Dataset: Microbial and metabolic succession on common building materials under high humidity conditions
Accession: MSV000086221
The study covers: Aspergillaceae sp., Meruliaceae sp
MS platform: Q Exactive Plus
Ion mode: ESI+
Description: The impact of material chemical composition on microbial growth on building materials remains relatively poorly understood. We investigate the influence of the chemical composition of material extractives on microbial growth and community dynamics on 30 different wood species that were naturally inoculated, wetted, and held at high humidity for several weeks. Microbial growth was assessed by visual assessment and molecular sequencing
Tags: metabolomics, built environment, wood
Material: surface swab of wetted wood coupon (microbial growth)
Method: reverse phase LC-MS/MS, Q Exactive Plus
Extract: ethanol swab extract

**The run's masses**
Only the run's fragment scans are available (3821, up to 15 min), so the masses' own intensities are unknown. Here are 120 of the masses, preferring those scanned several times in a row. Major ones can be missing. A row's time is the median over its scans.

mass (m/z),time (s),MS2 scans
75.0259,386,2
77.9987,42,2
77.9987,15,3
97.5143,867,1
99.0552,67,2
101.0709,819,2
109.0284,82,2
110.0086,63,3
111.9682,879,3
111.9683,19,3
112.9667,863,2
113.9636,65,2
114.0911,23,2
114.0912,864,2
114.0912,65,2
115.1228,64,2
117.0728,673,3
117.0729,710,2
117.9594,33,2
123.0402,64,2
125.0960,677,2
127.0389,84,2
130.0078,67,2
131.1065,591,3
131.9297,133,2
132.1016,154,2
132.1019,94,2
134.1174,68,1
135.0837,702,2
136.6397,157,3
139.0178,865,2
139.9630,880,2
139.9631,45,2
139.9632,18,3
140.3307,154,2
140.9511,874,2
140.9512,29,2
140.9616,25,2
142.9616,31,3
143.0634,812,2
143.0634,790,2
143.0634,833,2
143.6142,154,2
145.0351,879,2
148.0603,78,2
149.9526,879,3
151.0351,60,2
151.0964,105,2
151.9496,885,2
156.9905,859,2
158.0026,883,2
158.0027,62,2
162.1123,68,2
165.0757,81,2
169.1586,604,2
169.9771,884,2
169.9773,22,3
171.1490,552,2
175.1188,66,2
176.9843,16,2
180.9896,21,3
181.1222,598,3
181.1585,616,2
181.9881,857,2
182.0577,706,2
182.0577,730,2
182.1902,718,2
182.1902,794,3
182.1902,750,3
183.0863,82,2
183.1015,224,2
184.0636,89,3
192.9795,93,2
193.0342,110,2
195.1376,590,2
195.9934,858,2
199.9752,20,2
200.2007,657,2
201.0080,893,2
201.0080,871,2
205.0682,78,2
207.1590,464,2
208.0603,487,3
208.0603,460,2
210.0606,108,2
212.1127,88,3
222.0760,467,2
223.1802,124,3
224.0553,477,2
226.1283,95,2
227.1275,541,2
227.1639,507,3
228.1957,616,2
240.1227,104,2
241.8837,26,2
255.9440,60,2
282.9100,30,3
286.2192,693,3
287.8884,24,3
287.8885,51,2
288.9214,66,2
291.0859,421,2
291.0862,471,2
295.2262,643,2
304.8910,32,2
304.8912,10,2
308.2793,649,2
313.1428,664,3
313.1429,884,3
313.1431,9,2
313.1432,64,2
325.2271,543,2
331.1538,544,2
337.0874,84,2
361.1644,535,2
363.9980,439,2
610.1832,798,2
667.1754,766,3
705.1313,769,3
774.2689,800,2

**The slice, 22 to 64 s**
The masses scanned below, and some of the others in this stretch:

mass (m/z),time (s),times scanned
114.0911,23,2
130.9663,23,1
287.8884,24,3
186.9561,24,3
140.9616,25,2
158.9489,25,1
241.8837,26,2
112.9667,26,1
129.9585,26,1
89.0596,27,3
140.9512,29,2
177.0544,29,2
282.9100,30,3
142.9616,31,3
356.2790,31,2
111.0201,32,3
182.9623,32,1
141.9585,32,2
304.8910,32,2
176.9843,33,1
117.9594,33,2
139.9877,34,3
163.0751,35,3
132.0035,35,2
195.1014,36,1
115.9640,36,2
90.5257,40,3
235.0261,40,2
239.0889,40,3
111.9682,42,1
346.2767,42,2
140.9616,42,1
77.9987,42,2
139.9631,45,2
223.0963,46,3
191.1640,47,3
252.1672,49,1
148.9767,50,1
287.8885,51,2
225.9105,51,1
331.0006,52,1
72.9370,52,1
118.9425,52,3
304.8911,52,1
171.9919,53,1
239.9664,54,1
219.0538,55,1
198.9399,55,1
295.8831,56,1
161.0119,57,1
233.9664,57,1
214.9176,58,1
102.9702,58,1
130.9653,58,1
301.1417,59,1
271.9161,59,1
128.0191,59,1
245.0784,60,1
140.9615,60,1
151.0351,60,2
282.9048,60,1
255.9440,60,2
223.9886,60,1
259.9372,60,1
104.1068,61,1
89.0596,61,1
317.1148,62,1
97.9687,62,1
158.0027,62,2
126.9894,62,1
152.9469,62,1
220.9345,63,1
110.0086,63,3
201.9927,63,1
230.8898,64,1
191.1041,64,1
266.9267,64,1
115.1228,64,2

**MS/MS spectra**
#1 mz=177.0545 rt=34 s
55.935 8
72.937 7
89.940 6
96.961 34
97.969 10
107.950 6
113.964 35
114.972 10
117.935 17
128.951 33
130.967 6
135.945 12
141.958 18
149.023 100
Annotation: [M+H-H2O]+ of C10H10O4; best candidate, uncertain: Monoethyl phthalate, CCOC(=O)c1ccccc1C(=O)O. Much of the strong signal is not assigned to this ion.

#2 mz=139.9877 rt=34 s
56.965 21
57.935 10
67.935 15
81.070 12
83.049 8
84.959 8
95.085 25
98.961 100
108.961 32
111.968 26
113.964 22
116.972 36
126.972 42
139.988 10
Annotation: Likely inorganic or metal-containing ion. This scan alone may not settle the call. Estimated probability 0.78.

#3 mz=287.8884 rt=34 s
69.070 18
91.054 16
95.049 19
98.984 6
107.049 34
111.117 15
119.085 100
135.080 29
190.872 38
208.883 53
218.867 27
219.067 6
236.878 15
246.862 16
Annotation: By mass alone: 69.070 C5H9+.

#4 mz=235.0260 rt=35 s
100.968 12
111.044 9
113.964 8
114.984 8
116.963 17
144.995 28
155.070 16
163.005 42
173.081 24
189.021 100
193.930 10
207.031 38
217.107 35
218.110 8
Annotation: Reads as iron adduct ion (FeC7H15O5+). Estimated probability 0.90.

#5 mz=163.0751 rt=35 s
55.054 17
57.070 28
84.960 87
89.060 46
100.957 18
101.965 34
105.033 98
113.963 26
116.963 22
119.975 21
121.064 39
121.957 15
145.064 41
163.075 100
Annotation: C10H11O2+; most likely C10H10O2 as [M+H]+. No structure assigned.

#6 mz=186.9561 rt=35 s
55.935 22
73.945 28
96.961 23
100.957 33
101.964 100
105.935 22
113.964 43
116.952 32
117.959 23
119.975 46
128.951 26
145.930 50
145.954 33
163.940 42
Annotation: Likely inorganic or metal-containing ion. Estimated probability 0.80.

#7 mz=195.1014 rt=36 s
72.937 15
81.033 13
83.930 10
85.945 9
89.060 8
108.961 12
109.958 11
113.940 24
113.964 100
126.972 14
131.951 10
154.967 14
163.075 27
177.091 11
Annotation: C11H15O3+; most likely C11H14O3 as [M+H]+. No structure assigned. Much of the strong signal is not assigned to this ion.

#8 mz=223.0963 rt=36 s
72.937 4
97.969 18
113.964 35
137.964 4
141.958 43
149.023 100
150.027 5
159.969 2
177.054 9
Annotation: Likely Diethyl phthalate, CCOC(=O)c1ccccc1C(=O)OCC or a close isomer (C12H14O4, [M+H]+). Estimated probability 0.82.
Peak formulas, by exact mass: 177.054: C10H9O3+ (loss of C2H6O) | 149.023: C8H5O3+ (loss of C4H10O)
Possible structures for C12H14O4 [M+H]+ (probability): Diethyl phthalate, CCOC(=O)c1ccccc1C(=O)OCC (0.48) | other (0.52)

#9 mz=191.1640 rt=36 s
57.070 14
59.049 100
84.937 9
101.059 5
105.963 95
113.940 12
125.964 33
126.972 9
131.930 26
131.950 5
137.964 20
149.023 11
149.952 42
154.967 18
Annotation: C10H23O3+; most likely C10H22O3 as [M+H]+. No structure assigned. Much of the strong signal is not assigned to this ion.

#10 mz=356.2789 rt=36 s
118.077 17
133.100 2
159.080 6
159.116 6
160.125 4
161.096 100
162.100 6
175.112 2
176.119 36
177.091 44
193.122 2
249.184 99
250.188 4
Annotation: [M+NH4]+ of C20H34O4; best candidate, uncertain: 1,4-bis(2-tert-butylperoxypropan-2-yl)benzene, CC(C)(C)OOC(C)(C)c1ccc(C(C)(C)OOC(C)(C)C)cc1. Estimated probability 0.57.
Peak formulas, by exact mass: 177.091: C11H13O2+ | 176.119: C12H16O+• | 161.096: C11H13O+ | 159.116: C12H15+ | 159.080: C11H11O+ | 118.077: C9H10+•
Possible structures for C20H34O4 [M+NH4]+ (probability): 1,4-bis(2-tert-butylperoxypropan-2-yl)benzene, CC(C)(C)OOC(C)(C)c1ccc(C(C)(C)OOC(C)(C)C)cc1 (0.57) | other (0.43)

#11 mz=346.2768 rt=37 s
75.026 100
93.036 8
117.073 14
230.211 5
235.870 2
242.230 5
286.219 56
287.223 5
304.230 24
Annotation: Precursor loses C3H6 to 304.230. Candidate ion formulas, none certain: C19H40NO2S+, score 0.88. If right, neutral C19H39NO2S, [M+H]+. If C19H40NO2S+: assigned ions: 304.230 C16H34NO2S+, 286.219 C16H32NOS+, 230.211 C13H28NO2+, 117.073 C6H13S+, 93.036 C3H9OS+, 75.026 C3H7S+.

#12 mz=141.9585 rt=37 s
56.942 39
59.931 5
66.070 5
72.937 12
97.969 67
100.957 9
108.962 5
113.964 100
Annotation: Likely inorganic or metal-containing ion. Estimated probability 0.80.

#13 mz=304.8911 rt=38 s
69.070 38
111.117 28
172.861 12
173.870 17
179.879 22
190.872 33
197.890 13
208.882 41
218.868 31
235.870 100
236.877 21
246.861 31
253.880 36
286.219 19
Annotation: Likely inorganic or metal-containing ion. Estimated probability 0.80.

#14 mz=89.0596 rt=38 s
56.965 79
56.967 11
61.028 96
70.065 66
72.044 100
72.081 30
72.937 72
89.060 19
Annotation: Precursor loses C2H4 to 61.028. By mass alone: 61.028 C2H5O2+.

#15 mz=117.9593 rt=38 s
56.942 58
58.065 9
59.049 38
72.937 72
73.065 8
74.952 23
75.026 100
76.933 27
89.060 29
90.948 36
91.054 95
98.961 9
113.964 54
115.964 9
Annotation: Precursor loses HCN to 90.948, HNCO to 74.952, CH3NO to 72.937.

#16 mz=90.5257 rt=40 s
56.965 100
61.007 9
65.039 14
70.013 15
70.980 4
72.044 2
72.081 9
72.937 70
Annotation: Unassigned.

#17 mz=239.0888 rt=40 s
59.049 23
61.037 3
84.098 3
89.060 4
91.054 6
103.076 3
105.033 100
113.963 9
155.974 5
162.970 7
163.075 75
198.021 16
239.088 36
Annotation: [M+Na]+ of C10H16O5; best candidate, uncertain: Lactone G (AA-DEG), O=C1CCCCC(=O)OCCOCCO1. This ion alone may not settle the call. Estimated probability 0.58.
Peak formulas, by exact mass: 239.088: precursor | 163.075: C10H11O2+ | 105.033: C7H5O+ | 91.054: C7H7+ | 89.060: C4H9O2+ | 59.049: C3H7O+

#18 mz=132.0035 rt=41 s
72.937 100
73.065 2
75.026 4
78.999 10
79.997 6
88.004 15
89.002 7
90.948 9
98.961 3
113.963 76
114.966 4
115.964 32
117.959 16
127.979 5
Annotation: Likely inorganic or metal-containing ion. This scan alone may not settle the call. Estimated probability 0.78.

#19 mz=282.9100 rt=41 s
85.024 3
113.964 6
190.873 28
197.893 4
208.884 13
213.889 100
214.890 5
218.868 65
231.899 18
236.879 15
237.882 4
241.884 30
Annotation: Likely inorganic or metal-containing ion. Estimated probability 0.80.

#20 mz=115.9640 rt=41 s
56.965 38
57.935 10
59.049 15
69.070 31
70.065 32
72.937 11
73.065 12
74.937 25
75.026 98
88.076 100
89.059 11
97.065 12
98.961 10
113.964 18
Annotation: No confident match or formula.

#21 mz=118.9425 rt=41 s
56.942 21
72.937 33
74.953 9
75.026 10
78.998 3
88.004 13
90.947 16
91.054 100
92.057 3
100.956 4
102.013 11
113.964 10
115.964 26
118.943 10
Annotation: Reads as iron adduct ion (FeC2H2NNa+). Estimated probability 0.97.

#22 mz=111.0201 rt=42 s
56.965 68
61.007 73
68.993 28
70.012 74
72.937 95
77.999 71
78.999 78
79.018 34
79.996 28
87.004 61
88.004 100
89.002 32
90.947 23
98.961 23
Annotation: Unassigned.

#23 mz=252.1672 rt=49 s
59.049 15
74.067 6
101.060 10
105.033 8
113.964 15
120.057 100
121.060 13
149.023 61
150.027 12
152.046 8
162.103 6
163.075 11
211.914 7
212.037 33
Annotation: By mass alone: 101.060 C5H9O2+, 59.049 C3H7O+.

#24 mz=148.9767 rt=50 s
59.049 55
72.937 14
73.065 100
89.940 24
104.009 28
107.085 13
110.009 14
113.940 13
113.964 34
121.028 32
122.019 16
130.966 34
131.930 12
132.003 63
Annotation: Precursor loses H2O to 130.966, H2O + NH3 to 113.940.

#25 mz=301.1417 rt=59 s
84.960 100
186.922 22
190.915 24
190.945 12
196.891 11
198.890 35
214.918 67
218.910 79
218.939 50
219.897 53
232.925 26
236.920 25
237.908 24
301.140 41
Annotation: Tentative composition C16H22NaO4+. This ion alone may not settle the call. Much of the strong signal is not assigned to this ion.

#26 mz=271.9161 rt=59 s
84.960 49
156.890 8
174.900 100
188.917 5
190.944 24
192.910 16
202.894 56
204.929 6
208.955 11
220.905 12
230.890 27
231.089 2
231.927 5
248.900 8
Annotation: Likely inorganic or metal-containing ion. Estimated probability 0.80.

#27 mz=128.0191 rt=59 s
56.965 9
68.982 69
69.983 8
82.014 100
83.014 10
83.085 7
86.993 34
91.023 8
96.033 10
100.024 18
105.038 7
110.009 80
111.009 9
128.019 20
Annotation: Reads as magnesium adduct ion (MgC3H6NO3+). Estimated probability 0.56.

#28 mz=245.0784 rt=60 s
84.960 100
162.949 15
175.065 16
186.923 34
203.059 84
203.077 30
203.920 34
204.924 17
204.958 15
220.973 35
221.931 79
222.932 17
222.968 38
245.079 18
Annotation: Composition C12H14NaO4+; not identified further. This ion alone may not settle the call. Much of the strong signal is not assigned to this ion.

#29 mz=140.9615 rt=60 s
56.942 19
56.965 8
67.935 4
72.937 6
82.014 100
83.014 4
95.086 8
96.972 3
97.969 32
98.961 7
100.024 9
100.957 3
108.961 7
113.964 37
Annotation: Likely inorganic or metal-containing ion. Estimated probability 0.80.

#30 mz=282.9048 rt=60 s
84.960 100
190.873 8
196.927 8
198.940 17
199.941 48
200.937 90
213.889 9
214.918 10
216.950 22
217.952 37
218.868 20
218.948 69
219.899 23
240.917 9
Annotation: Likely inorganic or metal-containing ion. Estimated probability 0.80.

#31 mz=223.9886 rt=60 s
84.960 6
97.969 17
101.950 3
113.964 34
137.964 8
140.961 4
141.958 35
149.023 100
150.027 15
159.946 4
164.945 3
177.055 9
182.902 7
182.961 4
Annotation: Likely inorganic or metal-containing ion. Estimated probability 0.80.

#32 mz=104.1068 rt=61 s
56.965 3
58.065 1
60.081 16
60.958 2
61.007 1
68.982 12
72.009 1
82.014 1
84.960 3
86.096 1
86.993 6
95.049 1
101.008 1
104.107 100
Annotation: Best structure, with high confidence: Choline, C[N+](C)(C)CCO (C5H14NO, [M]+).

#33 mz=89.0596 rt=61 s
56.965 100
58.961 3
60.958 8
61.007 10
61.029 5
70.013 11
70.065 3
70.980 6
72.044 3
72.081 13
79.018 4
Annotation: C4H9O2+; most likely C4H8O2 as [M+H]+. No structure assigned. Much of the strong signal is not assigned to this ion.

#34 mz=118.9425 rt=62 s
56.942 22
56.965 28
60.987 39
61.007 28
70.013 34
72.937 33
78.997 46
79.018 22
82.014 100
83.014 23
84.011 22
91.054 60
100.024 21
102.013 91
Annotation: Reads as iron adduct ion (FeC2H2NNa+). This scan alone may not settle the call. Estimated probability 0.95.

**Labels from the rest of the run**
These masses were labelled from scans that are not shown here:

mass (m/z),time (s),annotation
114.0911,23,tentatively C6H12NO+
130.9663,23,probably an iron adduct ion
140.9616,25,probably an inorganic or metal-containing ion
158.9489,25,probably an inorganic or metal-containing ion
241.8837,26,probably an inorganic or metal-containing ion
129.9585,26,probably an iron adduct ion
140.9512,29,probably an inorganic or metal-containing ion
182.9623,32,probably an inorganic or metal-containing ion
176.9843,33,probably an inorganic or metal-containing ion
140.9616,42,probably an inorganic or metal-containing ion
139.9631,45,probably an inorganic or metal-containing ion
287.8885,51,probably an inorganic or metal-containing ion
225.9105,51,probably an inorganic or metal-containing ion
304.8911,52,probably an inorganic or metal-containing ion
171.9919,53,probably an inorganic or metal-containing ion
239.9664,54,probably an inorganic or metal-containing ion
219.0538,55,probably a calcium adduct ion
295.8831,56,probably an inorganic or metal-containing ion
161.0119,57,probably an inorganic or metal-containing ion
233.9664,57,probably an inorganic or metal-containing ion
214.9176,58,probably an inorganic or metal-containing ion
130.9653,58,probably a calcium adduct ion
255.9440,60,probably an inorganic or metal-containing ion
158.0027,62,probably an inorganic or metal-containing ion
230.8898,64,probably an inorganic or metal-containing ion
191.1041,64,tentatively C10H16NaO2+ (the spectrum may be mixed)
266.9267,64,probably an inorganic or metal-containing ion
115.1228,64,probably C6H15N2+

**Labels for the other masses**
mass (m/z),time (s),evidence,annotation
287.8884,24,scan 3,unassigned
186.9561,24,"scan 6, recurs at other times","probably an inorganic or metal-containing ion (perhaps background, or a peak's tail)"
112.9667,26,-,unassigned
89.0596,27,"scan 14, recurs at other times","unassigned (perhaps background, or a peak's tail)"
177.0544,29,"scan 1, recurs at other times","tentatively Monoethyl phthalate, C10H10O4 [M+H-H2O]+ (the spectrum may be mixed), usually a lab contaminant (perhaps background, or a peak's tail)"
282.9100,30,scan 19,probably an inorganic or metal-containing ion
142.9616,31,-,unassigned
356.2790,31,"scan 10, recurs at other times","tentatively 1,4-bis(2-tert-butylperoxypropan-2-yl)benzene, C20H34O4 [M+NH4]+, usually a lab contaminant (perhaps background, or a peak's tail)"
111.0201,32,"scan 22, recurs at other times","unassigned (perhaps background, or a peak's tail)"
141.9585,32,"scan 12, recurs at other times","probably an inorganic or metal-containing ion (perhaps background, or a peak's tail)"
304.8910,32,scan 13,probably an inorganic or metal-containing ion
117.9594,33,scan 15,unassigned
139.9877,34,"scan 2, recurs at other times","probably an inorganic or metal-containing ion (perhaps background, or a peak's tail)"
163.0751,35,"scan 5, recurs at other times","probably C10H10O2 [M+H]+ (perhaps background, or a peak's tail)"
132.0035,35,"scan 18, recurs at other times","probably an inorganic or metal-containing ion (perhaps background, or a peak's tail)"
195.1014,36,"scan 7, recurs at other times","probably C11H14O3 [M+H]+ (the spectrum may be mixed) (perhaps background, or a peak's tail)"
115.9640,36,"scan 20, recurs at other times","unassigned (perhaps background, or a peak's tail)"
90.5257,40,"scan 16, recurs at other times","unassigned (perhaps background, or a peak's tail)"
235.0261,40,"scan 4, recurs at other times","probably an iron adduct ion (perhaps background, or a peak's tail)"
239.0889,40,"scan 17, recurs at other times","tentatively Lactone G (AA-DEG), C10H16O5 [M+Na]+, usually a lab contaminant (perhaps background, or a peak's tail)"
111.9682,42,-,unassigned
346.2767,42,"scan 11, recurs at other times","unassigned (perhaps background, or a peak's tail)"
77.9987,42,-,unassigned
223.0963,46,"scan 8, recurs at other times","likely Diethyl phthalate or an isomer, C12H14O4 [M+H]+, usually a lab contaminant (perhaps background, or a peak's tail)"
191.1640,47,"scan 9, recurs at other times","probably C10H22O3 [M+H]+ (the spectrum may be mixed) (perhaps background, or a peak's tail)"
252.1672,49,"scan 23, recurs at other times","unassigned (perhaps background, or a peak's tail)"
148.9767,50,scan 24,unassigned
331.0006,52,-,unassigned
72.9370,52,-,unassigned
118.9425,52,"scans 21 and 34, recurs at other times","probably an iron adduct ion (perhaps background, or a peak's tail)"
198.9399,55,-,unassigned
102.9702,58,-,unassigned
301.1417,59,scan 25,tentatively C16H22NaO4+ (the spectrum may be mixed)
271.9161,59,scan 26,probably an inorganic or metal-containing ion
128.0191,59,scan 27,probably a magnesium adduct ion
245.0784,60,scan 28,probably C12H14NaO4+ (the spectrum may be mixed)
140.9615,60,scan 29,probably an inorganic or metal-containing ion
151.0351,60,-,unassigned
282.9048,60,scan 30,probably an inorganic or metal-containing ion
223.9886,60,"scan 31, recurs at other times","probably an inorganic or metal-containing ion (perhaps background, or a peak's tail)"
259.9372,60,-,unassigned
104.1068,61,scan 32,"likely Choline, C5H14NO [M]+"
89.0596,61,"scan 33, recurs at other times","probably C4H8O2 [M+H]+ (the spectrum may be mixed) (perhaps background, or a peak's tail)"
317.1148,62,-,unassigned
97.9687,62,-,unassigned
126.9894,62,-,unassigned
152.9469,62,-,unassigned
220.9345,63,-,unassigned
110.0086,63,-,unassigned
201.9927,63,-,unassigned